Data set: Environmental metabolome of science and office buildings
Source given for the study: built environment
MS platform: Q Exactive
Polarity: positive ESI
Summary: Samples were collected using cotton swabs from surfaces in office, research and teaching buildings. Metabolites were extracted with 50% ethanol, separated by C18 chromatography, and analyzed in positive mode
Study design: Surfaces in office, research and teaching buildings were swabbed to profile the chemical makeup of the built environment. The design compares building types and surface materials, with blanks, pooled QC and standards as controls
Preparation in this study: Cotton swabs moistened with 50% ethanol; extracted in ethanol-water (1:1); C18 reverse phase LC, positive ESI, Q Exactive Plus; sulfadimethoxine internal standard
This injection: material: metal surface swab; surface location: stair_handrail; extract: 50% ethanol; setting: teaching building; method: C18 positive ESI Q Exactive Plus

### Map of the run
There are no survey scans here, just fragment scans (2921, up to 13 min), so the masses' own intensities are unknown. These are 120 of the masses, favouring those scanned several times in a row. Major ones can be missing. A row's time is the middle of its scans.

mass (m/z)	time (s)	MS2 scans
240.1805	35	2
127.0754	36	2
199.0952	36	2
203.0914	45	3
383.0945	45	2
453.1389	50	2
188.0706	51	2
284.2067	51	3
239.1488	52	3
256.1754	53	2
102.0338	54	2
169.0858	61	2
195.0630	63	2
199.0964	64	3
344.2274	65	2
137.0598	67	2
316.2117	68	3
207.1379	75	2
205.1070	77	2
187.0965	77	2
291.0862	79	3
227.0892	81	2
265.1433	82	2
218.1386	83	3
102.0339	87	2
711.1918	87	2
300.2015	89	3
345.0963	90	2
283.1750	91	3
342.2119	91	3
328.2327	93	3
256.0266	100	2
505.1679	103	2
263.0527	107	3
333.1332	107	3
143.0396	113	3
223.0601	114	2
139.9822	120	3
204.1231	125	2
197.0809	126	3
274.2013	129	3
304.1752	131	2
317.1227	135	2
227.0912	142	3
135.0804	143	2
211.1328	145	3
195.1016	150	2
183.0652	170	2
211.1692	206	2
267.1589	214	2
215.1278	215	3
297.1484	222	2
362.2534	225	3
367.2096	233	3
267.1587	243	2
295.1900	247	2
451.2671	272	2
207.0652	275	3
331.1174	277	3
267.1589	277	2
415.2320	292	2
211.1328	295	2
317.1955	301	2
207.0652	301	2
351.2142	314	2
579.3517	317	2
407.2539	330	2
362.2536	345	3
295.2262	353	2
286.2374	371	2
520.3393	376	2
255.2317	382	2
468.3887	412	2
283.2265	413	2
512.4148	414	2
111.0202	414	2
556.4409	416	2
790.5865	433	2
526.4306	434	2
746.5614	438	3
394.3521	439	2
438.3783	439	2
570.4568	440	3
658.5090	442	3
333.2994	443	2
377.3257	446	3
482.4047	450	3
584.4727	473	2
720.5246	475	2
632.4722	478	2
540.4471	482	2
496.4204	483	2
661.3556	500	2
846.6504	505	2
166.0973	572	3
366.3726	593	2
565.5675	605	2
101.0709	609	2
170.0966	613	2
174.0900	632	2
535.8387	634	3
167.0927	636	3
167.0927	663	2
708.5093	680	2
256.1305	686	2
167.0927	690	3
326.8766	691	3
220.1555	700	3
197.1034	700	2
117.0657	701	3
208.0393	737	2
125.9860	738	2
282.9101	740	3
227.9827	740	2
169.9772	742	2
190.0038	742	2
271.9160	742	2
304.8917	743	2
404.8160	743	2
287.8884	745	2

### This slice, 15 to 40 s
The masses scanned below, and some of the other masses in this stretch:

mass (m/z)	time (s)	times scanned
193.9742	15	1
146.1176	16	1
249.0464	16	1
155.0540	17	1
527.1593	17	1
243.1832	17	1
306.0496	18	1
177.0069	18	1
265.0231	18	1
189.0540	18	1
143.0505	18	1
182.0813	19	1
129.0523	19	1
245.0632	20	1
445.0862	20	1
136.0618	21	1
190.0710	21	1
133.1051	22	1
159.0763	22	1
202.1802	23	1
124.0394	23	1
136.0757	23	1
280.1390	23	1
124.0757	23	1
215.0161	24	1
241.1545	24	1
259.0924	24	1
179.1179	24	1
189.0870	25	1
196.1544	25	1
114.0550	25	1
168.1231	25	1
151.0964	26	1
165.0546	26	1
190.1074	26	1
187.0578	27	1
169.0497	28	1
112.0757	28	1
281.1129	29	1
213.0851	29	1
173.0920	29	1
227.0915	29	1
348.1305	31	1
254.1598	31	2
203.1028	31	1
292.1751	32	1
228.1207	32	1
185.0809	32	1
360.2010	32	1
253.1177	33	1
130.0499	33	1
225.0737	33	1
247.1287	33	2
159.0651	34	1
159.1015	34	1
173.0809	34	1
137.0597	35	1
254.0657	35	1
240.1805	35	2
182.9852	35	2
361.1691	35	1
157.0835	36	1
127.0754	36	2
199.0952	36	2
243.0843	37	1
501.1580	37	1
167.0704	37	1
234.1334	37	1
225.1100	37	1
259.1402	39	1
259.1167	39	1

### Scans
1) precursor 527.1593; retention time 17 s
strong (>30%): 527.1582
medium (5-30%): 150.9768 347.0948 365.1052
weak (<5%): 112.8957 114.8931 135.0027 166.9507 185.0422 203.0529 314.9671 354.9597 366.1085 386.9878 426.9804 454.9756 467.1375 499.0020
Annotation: Tentative composition C18H32NaO16+. Estimated probability 0.86. Likely class: Organooxygen compounds.
Assigned peaks: 185.0422 C6H10NaO5+; 203.0529 C6H12NaO6+; 347.0948 C12H20NaO10+; 365.1052 C12H22NaO11+; 467.1375 C16H28NaO14+ loss of C2H4O2; 527.1582 C18H32NaO16+ precursor

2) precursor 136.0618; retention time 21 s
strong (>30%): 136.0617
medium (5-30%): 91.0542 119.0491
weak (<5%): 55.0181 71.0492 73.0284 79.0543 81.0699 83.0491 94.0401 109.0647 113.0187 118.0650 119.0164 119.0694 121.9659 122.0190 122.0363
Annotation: Tentative composition C5H6N5+.

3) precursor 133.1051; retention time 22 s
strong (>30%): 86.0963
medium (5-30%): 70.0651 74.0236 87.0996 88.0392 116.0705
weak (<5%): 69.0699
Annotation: C6H14NO2+; most likely C6H13NO2 as [M+H]+. No structure assigned. Estimated probability 0.92. Likely class: Carboxylic acids and derivatives. What was isolated is the M+1 isotope of that ion.

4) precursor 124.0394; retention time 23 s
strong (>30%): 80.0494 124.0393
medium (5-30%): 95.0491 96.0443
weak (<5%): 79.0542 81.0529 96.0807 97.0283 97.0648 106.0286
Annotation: Likely nicotinic acid, O=C(O)c1cccnc1 (C6H5NO2, [M+H]+). Estimated probability 0.87. Likely class: Pyridines and derivatives.
Possible structures for C6H5NO2 [M+H]+ (probability): nicotinic acid, O=C(O)c1cccnc1: 87%; not listed: 13%
Assigned peaks: 80.0494 C5H6N+ loss of CO2; 96.0443 C5H6NO+ loss of CO; 97.0283 C5H5O2+ loss of HCN; 106.0286 C6H4NO+ loss of H2O; 124.0393 C6H6NO2+ precursor

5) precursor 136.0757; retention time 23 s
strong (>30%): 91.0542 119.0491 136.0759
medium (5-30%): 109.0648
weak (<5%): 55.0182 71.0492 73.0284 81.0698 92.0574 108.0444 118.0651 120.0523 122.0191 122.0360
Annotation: Ion formula C8H10NO+; adduct and structure open. Estimated probability 1.00.
Assigned peaks: 55.0182 C3H3O+ loss of C5H7N; 81.0698 C6H9+ loss of C2HNO; 91.0542 C7H7+ loss of CH3NO; 108.0444 C6H6NO+ loss of C2H4; 109.0648 C7H9O+ loss of HCN; 118.0651 C8H8N+ loss of H2O; 119.0491 C8H7O+ loss of NH3; 136.0759 C8H10NO+ precursor

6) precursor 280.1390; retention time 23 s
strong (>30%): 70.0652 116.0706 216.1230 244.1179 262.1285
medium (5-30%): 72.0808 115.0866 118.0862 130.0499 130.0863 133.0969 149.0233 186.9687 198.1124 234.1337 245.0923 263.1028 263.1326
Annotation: C11H22NO7+; most likely C11H21NO7 as [M+H]+. No structure assigned. Estimated probability 0.94. Likely class: Carboxylic acids and derivatives.
Possible structures for C11H21NO7 [M+H]+ (probability): CC(C)C(NCC(=O)C(O)C(O)C(O)CO)C(=O)O: 12%; N-(1-Deoxy-1-fructosyl)valine, CC(C)C(NCC1(O)OC(CO)C(O)C1O)C(=O)O: 8%; N-(1-deoxy-fructopyranos-1-yl)-valine betaine, CC(C)C(NCC1(O)OCC(O)C(O)C1O)C(=O)O: 6%; CC(C)C(NC(C=O)C(O)C(O)C(O)CO)C(=O)O: 5%; not listed: 69%
Assigned peaks: 70.0652 C4H8N+; 72.0808 C4H10N+; 116.0706 C5H10NO2+; 118.0862 C5H12NO2+; 130.0499 C5H8NO3+; 130.0863 C6H12NO2+; 149.0233 C8H5O3+; 198.1124 C10H16NO3+; 216.1230 C10H18NO4+ loss of CH2O2 + H2O; 234.1337 C10H20NO5+ loss of CH2O2; 244.1179 C11H18NO5+ loss of 2 H2O; 262.1285 C11H20NO6+ loss of H2O

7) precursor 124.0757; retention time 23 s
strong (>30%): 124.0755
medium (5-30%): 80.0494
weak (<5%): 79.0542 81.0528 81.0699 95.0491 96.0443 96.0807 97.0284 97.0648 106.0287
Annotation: Ion formula C7H10NO+; adduct and structure open. Estimated probability 0.97.
Assigned peaks: 79.0542 C6H7+ loss of CH3NO; 80.0494 C5H6N+ loss of C2H4O; 81.0699 C6H9+ loss of HNCO; 95.0491 C6H7O+ loss of CH3N; 96.0443 C5H6NO+ loss of C2H4; 96.0807 C6H10N+ loss of CO; 97.0648 C6H9O+ loss of HCN; 124.0755 C7H10NO+ precursor

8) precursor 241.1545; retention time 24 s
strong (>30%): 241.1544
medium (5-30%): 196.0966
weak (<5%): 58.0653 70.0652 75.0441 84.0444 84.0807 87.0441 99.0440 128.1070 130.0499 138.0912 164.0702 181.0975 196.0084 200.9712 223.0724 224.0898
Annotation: C12H21N2O3+; most likely C12H17NO3 as [M+NH4]+. No structure assigned. Estimated probability 0.70.
Assigned peaks: 58.0653 C3H8N+; 70.0652 C4H8N+; 75.0441 C3H7O2+; 84.0444 C4H6NO+; 84.0807 C5H10N+; 87.0441 C4H7O2+; 99.0440 C5H7O2+; 128.1070 C7H14NO+; 130.0499 C5H8NO3+; 138.0912 C8H12NO+; 164.0702 C9H10NO2+; 181.0975 C9H13N2O2+ loss of C3H8O; 196.0966 C10H14NO3+ loss of C2H7N; 241.1544 C12H21N2O3+ precursor

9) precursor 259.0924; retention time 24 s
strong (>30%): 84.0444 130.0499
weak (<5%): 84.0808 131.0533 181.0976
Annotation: Ion formula C10H15N2O6+; adduct and structure open. Estimated probability 1.00. Likely class: Carboxylic acids and derivatives.
Assigned peaks: 84.0444 C4H6NO+; 130.0499 C5H8NO3+

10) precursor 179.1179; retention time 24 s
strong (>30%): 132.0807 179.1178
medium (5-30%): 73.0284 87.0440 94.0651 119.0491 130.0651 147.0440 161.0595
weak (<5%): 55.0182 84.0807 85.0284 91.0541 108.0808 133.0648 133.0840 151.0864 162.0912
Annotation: Ion formula C10H15N2O+; adduct and structure open. Estimated probability 0.97.
Assigned peaks: 55.0182 C3H3O+; 94.0651 C6H8N+ loss of C4H7NO; 119.0491 C8H7O+ loss of C2H8N2; 130.0651 C9H8N+; 132.0807 C9H10N+ loss of CH5NO; 133.0648 C9H9O+ loss of CH6N2; 151.0864 C8H11N2O+ loss of C2H4; 162.0912 C10H12NO+ loss of NH3; 179.1178 C10H15N2O+ precursor

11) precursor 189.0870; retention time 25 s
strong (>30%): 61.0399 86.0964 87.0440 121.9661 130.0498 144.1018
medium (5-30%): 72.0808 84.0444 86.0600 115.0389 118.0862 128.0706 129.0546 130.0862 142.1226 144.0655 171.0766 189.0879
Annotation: C7H13N2O4+; most likely C7H12N2O4 as [M+H]+. No structure assigned. Estimated probability 0.77.
Assigned peaks: 72.0808 C4H10N+; 84.0444 C4H6NO+; 86.0600 C4H8NO+; 86.0964 C5H12N+; 87.0440 C4H7O2+; 115.0389 C5H7O3+ loss of C2H6N2O; 118.0862 C5H12NO2+ loss of C2HNO2; 128.0706 C6H10NO2+ loss of CH3NO2; 129.0546 C6H9O3+ loss of CH4N2O; 130.0498 C5H8NO3+ loss of C2H5NO; 130.0862 C6H12NO2+ loss of CHNO2; 144.0655 C6H10NO3+ loss of CH3NO; 171.0766 C7H11N2O3+ loss of H2O; 189.0879 C7H13N2O4+ precursor

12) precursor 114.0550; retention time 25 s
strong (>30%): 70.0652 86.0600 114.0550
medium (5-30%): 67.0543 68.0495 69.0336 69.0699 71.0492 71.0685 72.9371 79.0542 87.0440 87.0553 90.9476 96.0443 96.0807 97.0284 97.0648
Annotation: C5H8NO2+; most likely C5H7NO2 as [M+H]+. No structure assigned. Estimated probability 0.75.
Possible structures for C5H7NO2 [M+H]+ (probability): Glutarimide, O=C1CCCC(=O)N1: 4%; 3-methyl-1H-pyrrole-2,5-diol, Cc1cc(O)[nH]c1O: 4%; 4-cyanobutanoic acid, N#CCCCC(=O)O: 4%; not listed: 88%
Assigned peaks: 68.0495 C4H6N+ loss of CH2O2; 69.0336 C4H5O+ loss of CH3NO; 70.0652 C4H8N+ loss of CO2; 71.0492 C4H7O+ loss of HNCO; 86.0600 C4H8NO+ loss of CO; 87.0440 C4H7O2+ loss of HCN; 96.0443 C5H6NO+ loss of H2O; 97.0284 C5H5O2+ loss of NH3; 114.0550 C5H8NO2+ precursor

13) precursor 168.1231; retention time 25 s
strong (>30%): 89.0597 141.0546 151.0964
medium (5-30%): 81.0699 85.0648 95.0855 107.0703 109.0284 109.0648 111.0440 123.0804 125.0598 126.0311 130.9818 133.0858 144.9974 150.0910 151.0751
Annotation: C6H18NO4+; most likely C6H14O4 as [M+NH4]+. No structure assigned. Estimated probability 0.98.
Possible structures for C6H14O4 [M+NH4]+ (probability): Triethylene glycol, OCCOCCOCCO: 32%; not listed: 68%
Assigned peaks: 85.0648 C5H9O+; 89.0597 C4H9O2+; 107.0703 C4H11O3+ loss of C2H7NO; 133.0858 C6H13O3+ loss of H2O + NH3; 151.0964 C6H15O4+ loss of NH3

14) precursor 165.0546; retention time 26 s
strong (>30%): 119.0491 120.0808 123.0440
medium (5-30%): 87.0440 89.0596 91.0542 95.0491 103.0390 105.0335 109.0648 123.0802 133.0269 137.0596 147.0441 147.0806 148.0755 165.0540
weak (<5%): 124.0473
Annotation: Mass differences fit H2O to 147.0441, C2H2O to 123.0440, CH2O2 to 119.0491. By mass alone: 123.0440 C7H7O2+, 109.0648 C7H9O+, 95.0491 C6H7O+, 91.0542 C7H7+, 89.0596 C4H9O2+, 87.0440 C4H7O2+.

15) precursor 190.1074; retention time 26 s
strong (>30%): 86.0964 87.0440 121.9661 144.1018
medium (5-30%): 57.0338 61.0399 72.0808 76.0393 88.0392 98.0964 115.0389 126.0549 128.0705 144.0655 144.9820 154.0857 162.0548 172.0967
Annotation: Ion formula C8H16NO4+; adduct and structure open. Estimated probability 1.00. Likely class: Carboxylic acids and derivatives.
Assigned peaks: 57.0338 C3H5O+; 72.0808 C4H10N+; 76.0393 C2H6NO2+; 86.0964 C5H12N+; 87.0440 C4H7O2+; 88.0392 C3H6NO2+; 98.0964 C6H12N+ loss of C2H4O4; 115.0389 C5H7O3+ loss of C3H9NO; 126.0549 C6H8NO2+; 128.0705 C6H10NO2+ loss of C2H6O2; 144.0655 C6H10NO3+ loss of C2H6O; 144.1018 C7H14NO2+ loss of CH2O2; 154.0857 C8H12NO2+ loss of 2 H2O; 172.0967 C8H14NO3+ loss of H2O

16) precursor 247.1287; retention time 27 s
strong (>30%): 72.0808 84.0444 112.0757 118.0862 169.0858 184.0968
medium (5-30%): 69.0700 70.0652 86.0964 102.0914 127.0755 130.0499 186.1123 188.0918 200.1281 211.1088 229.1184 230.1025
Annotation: C10H19N2O5+; most likely C10H18N2O5 as [M+H]+. No structure assigned. Estimated probability 0.95. Likely class: Carboxylic acids and derivatives.
Possible structures for C10H18N2O5 [M+H]+ (probability): gamma-glutamylvaline, CC(C)C(NC(=O)CCC(N)C(=O)O)C(=O)O: 10%; not listed: 90%
Assigned peaks: 69.0700 C5H9+; 70.0652 C4H8N+; 72.0808 C4H10N+; 84.0444 C4H6NO+; 86.0964 C5H12N+; 102.0914 C5H12NO+; 112.0757 C6H10NO+; 118.0862 C5H12NO2+; 127.0755 C7H11O2+; 130.0499 C5H8NO3+; 169.0858 C9H13O3+ loss of CH6N2O2; 184.0968 C9H14NO3+ loss of CH5NO2; 186.1123 C9H16NO3+ loss of CH3NO2; 188.0918 C8H14NO4+ loss of C2H5NO; 229.1184 C10H17N2O4+ loss of H2O; 230.1025 C10H16NO5+ loss of NH3

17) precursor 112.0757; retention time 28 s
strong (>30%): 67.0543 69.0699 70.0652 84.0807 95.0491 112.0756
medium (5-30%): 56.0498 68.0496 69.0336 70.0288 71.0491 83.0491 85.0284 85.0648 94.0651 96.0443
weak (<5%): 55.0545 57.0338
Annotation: Ion formula C6H10NO+; adduct and structure open. Estimated probability 0.99.
Assigned peaks: 55.0545 C4H7+ loss of C2H3NO; 56.0498 C3H6N+ loss of C3H4O; 57.0338 C3H5O+ loss of C3H5N; 67.0543 C5H7+ loss of CH3NO; 68.0496 C4H6N+ loss of C2H4O; 69.0336 C4H5O+ loss of C2H5N; 69.0699 C5H9+ loss of HNCO; 70.0288 C3H4NO+ loss of C3H6; 70.0652 C4H8N+ loss of C2H2O; 71.0491 C4H7O+ loss of C2H3N; 83.0491 C5H7O+ loss of CH3N; 84.0807 C5H10N+ loss of CO; 85.0648 C5H9O+ loss of HCN; 94.0651 C6H8N+ loss of H2O; 95.0491 C6H7O+ loss of NH3; 96.0443 C5H6NO+ loss of CH4; 112.0756 C6H10NO+ precursor

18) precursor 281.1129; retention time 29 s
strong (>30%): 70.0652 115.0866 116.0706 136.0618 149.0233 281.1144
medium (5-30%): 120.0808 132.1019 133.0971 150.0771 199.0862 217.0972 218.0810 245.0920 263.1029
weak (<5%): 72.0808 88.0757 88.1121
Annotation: Tentatively NCCCC(NC(=O)c1ccccc1C(=O)O)C(=O)O or a related isomer (C13H16N2O5, [M+H]+). Estimated probability 0.50. Likely class: Benzene and substituted derivatives.
Possible structures for C13H16N2O5 [M+H]+ (probability): NCCCC(NC(=O)c1ccccc1C(=O)O)C(=O)O: 21%; not listed: 79%
Assigned peaks: 70.0652 C4H8N+; 72.0808 C4H10N+; 88.0757 C4H10NO+; 115.0866 C5H11N2O+; 116.0706 C5H10NO2+; 120.0808 C8H10N+; 133.0971 C5H13N2O2+; 149.0233 C8H5O3+; 199.0862 C12H11N2O+; 217.0972 C12H13N2O2+ loss of CH2O2 + H2O; 218.0810 C12H12NO3+ loss of CH5NO2; 245.0920 C13H13N2O3+ loss of 2 H2O; 263.1029 C13H15N2O4+ loss of H2O; 281.1144 C13H17N2O5+ precursor

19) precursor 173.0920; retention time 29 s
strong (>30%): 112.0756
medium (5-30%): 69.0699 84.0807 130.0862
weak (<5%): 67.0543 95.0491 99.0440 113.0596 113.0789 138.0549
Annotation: C7H13N2O3+; most likely C7H12N2O3 as [M+H]+. No structure assigned. Estimated probability 0.84.
Assigned peaks: 67.0543 C5H7+; 69.0699 C5H9+; 84.0807 C5H10N+ loss of C2H3NO3; 99.0440 C5H7O2+ loss of C2H6N2O; 112.0756 C6H10NO+ loss of CH3NO2; 113.0596 C6H9O2+ loss of CH4N2O; 130.0862 C6H12NO2+ loss of HNCO

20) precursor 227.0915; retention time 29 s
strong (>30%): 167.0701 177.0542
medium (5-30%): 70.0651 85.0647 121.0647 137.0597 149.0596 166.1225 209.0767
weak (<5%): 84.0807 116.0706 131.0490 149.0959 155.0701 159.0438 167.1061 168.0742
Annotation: C11H15O5+; most likely C11H14O5 as [M+H]+. No structure assigned. Estimated probability 0.96.
Assigned peaks: 85.0647 C5H9O+; 121.0647 C8H9O+; 137.0597 C8H9O2+ loss of C3H6O3; 149.0596 C9H9O2+ loss of C2H6O3; 149.0959 C10H13O+ loss of CH2O4; 159.0438 C10H7O2+; 167.0701 C9H11O3+ loss of C2H4O2; 177.0542 C10H9O3+

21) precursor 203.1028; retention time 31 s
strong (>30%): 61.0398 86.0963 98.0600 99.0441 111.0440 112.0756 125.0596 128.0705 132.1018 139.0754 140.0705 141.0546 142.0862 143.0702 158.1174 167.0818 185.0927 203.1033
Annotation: C8H15N2O4+; most likely C8H14N2O4 as [M+H]+. No structure assigned. Estimated probability 0.79.
Assigned peaks: 86.0963 C5H12N+; 98.0600 C5H8NO+; 99.0441 C5H7O2+; 111.0440 C6H7O2+ loss of C2H8N2O2; 112.0756 C6H10NO+ loss of C2H5NO3; 125.0596 C7H9O2+ loss of CH6N2O2; 128.0705 C6H10NO2+ loss of C2H5NO2; 132.1018 C6H14NO2+ loss of C2HNO2; 140.0705 C7H10NO2+ loss of CH5NO2; 141.0546 C7H9O3+ loss of CH6N2O; 142.0862 C7H12NO2+ loss of CH3NO2; 143.0702 C7H11O3+ loss of CH4N2O; 167.0818 C8H11N2O2+ loss of 2 H2O; 185.0927 C8H13N2O3+ loss of H2O; 203.1033 C8H15N2O4+ precursor

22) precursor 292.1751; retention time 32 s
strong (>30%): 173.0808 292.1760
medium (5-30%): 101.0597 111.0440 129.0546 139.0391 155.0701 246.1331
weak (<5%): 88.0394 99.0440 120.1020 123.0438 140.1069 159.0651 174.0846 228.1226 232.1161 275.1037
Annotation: Ion formula C13H26NO6+; adduct and structure open. Estimated probability 0.94.
Assigned peaks: 101.0597 C5H9O2+; 111.0440 C6H7O2+; 120.1020 C5H14NO2+; 123.0438 C7H7O2+; 129.0546 C6H9O3+; 139.0391 C7H7O3+; 155.0701 C8H11O3+; 173.0808 C8H13O4+; 246.1331 C11H20NO5+ loss of C2H6O; 292.1760 C13H26NO6+ precursor

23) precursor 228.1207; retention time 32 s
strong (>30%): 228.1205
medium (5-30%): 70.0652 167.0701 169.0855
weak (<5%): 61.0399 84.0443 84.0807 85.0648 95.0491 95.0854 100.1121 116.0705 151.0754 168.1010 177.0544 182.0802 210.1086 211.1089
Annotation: By mass alone: 116.0705 C5H10NO2+, 100.1121 C6H14N+, 85.0648 C5H9O+, 84.0807 C5H10N+, 70.0652 C4H8N+. Often a marker: 70.0652 (proline immonium); isomers are possible.

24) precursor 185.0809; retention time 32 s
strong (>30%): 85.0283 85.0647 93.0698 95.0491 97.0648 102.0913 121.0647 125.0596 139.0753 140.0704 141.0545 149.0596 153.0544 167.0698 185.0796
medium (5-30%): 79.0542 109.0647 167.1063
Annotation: Ion formula C9H13O4+; adduct and structure open. Estimated probability 0.96.
Assigned peaks: 79.0542 C6H7+; 85.0283 C4H5O2+; 85.0647 C5H9O+; 93.0698 C7H9+ loss of C2H4O4; 95.0491 C6H7O+ loss of C3H6O3; 97.0648 C6H9O+ loss of C3H4O3; 109.0647 C7H9O+ loss of C2H4O3; 121.0647 C8H9O+ loss of CH2O2 + H2O; 125.0596 C7H9O2+ loss of C2H4O2; 139.0753 C8H11O2+ loss of CH2O2; 141.0545 C7H9O3+ loss of C2H4O; 149.0596 C9H9O2+ loss of 2 H2O; 153.0544 C8H9O3+ loss of CH4O; 167.0698 C9H11O3+ loss of H2O; 185.0796 C9H13O4+ precursor

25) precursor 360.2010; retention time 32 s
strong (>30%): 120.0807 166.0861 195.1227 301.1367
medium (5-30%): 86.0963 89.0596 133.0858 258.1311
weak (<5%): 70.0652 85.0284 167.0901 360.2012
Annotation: By mass alone: 133.0858 C6H13O3+, 120.0807 C8H10N+, 89.0596 C4H9O2+, 86.0963 C5H12N+. Often a marker: 120.0807 (phenylalanine immonium), 89.0596 (polyethylene glycol unit); isomers are possible.

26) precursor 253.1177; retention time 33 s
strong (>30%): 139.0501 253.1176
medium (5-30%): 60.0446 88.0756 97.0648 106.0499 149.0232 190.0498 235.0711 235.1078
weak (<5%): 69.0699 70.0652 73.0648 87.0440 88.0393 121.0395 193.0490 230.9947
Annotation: C12H17N2O4+; most likely C12H16N2O4 as [M+H]+. No structure assigned. Estimated probability 0.91.
Assigned peaks: 60.0446 C2H6NO+; 69.0699 C5H9+; 70.0652 C4H8N+; 73.0648 C4H9O+; 87.0440 C4H7O2+; 88.0393 C3H6NO2+; 88.0756 C4H10NO+; 97.0648 C6H9O+; 106.0499 C3H8NO3+; 121.0395 C6H5N2O+; 139.0501 C6H7N2O2+; 149.0232 C8H5O3+; 190.0498 C10H8NO3+; 193.0490 C10H9O4+ loss of C2H8N2; 235.1078 C12H15N2O3+ loss of H2O; 253.1176 C12H17N2O4+ precursor

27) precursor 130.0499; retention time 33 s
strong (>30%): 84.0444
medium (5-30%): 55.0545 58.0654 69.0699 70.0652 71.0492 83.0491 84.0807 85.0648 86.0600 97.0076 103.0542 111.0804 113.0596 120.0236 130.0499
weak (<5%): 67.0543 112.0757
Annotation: Ion formula C5H8NO3+; adduct and structure open. Estimated probability 1.00.
Assigned peaks: 55.0545 C4H7+ loss of CHNO3; 58.0654 C3H8N+ loss of C2O3; 71.0492 C4H7O+ loss of CHNO2; 84.0444 C4H6NO+ loss of CH2O2; 86.0600 C4H8NO+ loss of CO2; 130.0499 C5H8NO3+ precursor

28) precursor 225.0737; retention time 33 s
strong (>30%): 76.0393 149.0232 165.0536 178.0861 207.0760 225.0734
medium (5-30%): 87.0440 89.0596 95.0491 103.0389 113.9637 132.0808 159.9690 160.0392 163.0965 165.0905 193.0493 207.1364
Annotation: Mass differences fit C2H4O2 to 165.0536. By mass alone: 132.0808 C9H10N+, 103.0389 C4H7O3+, 95.0491 C6H7O+, 89.0596 C4H9O2+, 87.0440 C4H7O2+, 76.0393 C2H6NO2+. Often a marker: 89.0596 (polyethylene glycol unit); isomers are possible.

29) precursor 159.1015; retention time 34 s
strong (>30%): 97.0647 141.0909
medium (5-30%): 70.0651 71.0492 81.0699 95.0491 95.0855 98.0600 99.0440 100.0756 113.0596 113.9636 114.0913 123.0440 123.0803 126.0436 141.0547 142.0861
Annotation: C8H15O3+; most likely C8H14O3 as [M+H]+. No structure assigned. Estimated probability 0.84.
Possible structures for C8H14O3 [M+H]+ (probability): 7-keto-n-caprylic acid, CC(=O)CCCCCC(=O)O: 10%; 3-(oxan-3-yl)propanoic acid, O=C(O)CCC1CCCOC1: 6%; 2-(2,5-dimethyloxolan-3-yl)acetic acid, CC1CC(CC(=O)O)C(C)O1: 4%; not listed: 80%
Assigned peaks: 71.0492 C4H7O+ loss of C4H8O2; 81.0699 C6H9+ loss of C2H6O3; 95.0491 C6H7O+; 95.0855 C7H11+ loss of CH2O2 + H2O; 97.0647 C6H9O+ loss of C2H6O2; 99.0440 C5H7O2+ loss of C3H8O; 113.0596 C6H9O2+ loss of C2H6O; 123.0803 C8H11O+ loss of 2 H2O; 141.0909 C8H13O2+ loss of H2O

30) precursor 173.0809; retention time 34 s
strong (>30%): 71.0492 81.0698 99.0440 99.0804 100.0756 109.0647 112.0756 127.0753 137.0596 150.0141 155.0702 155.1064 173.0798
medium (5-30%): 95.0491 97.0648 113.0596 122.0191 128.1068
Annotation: Ion formula C8H13O4+; adduct and structure open. Estimated probability 0.97.
Assigned peaks: 71.0492 C4H7O+; 81.0698 C6H9+ loss of C2H4O4; 95.0491 C6H7O+ loss of C2H6O3; 97.0648 C6H9O+ loss of C2H4O3; 99.0440 C5H7O2+ loss of C3H6O2; 99.0804 C6H11O+ loss of C2H2O3; 109.0647 C7H9O+ loss of CH2O2 + H2O; 113.0596 C6H9O2+ loss of C2H4O2; 127.0753 C7H11O2+ loss of CH2O2; 137.0596 C8H9O2+ loss of 2 H2O; 155.0702 C8H11O3+ loss of H2O; 173.0798 C8H13O4+ precursor

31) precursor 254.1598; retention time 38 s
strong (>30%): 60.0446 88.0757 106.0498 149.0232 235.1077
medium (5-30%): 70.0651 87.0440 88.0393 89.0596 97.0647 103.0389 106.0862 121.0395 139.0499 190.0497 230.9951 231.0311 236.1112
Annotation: Ion formula C10H24NO6+; adduct and structure open. This scan alone may not settle the call. Estimated probability 0.95.
Assigned peaks: 87.0440 C4H7O2+; 89.0596 C4H9O2+; 97.0647 C6H9O+; 103.0389 C4H7O3+

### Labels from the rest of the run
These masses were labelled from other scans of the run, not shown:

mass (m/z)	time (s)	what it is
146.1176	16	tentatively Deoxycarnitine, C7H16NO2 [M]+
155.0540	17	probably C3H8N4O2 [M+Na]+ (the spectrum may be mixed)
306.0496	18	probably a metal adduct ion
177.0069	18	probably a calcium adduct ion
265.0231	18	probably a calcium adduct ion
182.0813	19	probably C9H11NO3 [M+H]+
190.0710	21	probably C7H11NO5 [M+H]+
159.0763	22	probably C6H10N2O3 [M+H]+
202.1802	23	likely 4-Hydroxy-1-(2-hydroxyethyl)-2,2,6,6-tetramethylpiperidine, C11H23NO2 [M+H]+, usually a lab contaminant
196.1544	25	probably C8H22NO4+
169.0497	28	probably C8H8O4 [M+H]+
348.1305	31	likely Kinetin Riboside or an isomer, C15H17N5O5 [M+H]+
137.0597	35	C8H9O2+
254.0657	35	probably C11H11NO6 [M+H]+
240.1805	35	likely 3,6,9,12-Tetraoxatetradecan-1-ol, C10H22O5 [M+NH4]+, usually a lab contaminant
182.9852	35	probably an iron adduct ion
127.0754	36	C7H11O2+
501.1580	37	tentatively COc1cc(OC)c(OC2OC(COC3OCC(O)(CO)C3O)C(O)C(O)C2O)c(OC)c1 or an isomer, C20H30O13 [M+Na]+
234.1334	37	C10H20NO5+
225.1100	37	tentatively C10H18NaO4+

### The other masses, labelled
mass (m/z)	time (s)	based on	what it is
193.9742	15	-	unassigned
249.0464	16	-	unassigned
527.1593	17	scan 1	tentatively C18H32NaO16+
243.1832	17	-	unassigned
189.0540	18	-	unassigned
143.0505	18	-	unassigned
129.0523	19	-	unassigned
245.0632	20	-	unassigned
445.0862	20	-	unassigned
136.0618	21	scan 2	tentatively C5H6N5+
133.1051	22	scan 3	perhaps an isotope peak of C6H14NO2+
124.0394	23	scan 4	likely nicotinic acid, C6H5NO2 [M+H]+
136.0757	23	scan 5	C8H10NO+
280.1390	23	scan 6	probably C11H21NO7 [M+H]+
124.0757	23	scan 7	C7H10NO+
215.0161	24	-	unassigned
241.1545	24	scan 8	probably C12H17NO3 [M+NH4]+
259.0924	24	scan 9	C10H15N2O6+
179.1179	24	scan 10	C10H15N2O+
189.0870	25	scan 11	probably C7H12N2O4 [M+H]+
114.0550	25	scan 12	probably C5H7NO2 [M+H]+
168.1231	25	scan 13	probably C6H14O4 [M+NH4]+
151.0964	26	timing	probably [M+H]+ of the molecule that gives 168.1231 (C6H14O4)
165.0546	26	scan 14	unassigned
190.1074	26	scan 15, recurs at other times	C8H16NO4+ (perhaps background, or a peak's tail)
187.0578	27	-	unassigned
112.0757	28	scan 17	C6H10NO+
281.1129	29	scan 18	tentatively NCCCC(NC(=O)c1ccccc1C(=O)O)C(=O)O or an isomer, C13H16N2O5 [M+H]+
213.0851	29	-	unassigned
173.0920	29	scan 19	probably C7H12N2O3 [M+H]+
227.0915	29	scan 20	probably C11H14O5 [M+H]+
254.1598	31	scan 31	probably C10H24NO6+
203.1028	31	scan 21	probably C8H14N2O4 [M+H]+
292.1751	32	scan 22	C13H26NO6+
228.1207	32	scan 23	unassigned
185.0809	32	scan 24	C9H13O4+
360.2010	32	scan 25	unassigned
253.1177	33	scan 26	probably C12H16N2O4 [M+H]+
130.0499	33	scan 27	C5H8NO3+
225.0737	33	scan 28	unassigned
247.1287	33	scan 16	probably C10H18N2O5 [M+H]+
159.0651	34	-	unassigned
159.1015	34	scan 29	probably C8H14O3 [M+H]+
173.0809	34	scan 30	C8H13O4+
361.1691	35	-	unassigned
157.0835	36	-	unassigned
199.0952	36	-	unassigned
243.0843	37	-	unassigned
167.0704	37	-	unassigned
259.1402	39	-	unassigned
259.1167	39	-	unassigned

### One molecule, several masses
- At 25 s, 2 masses probably come from one molecule, C6H14O4: 168.1231 [M+NH4]+ and 151.0964 [M+H]+.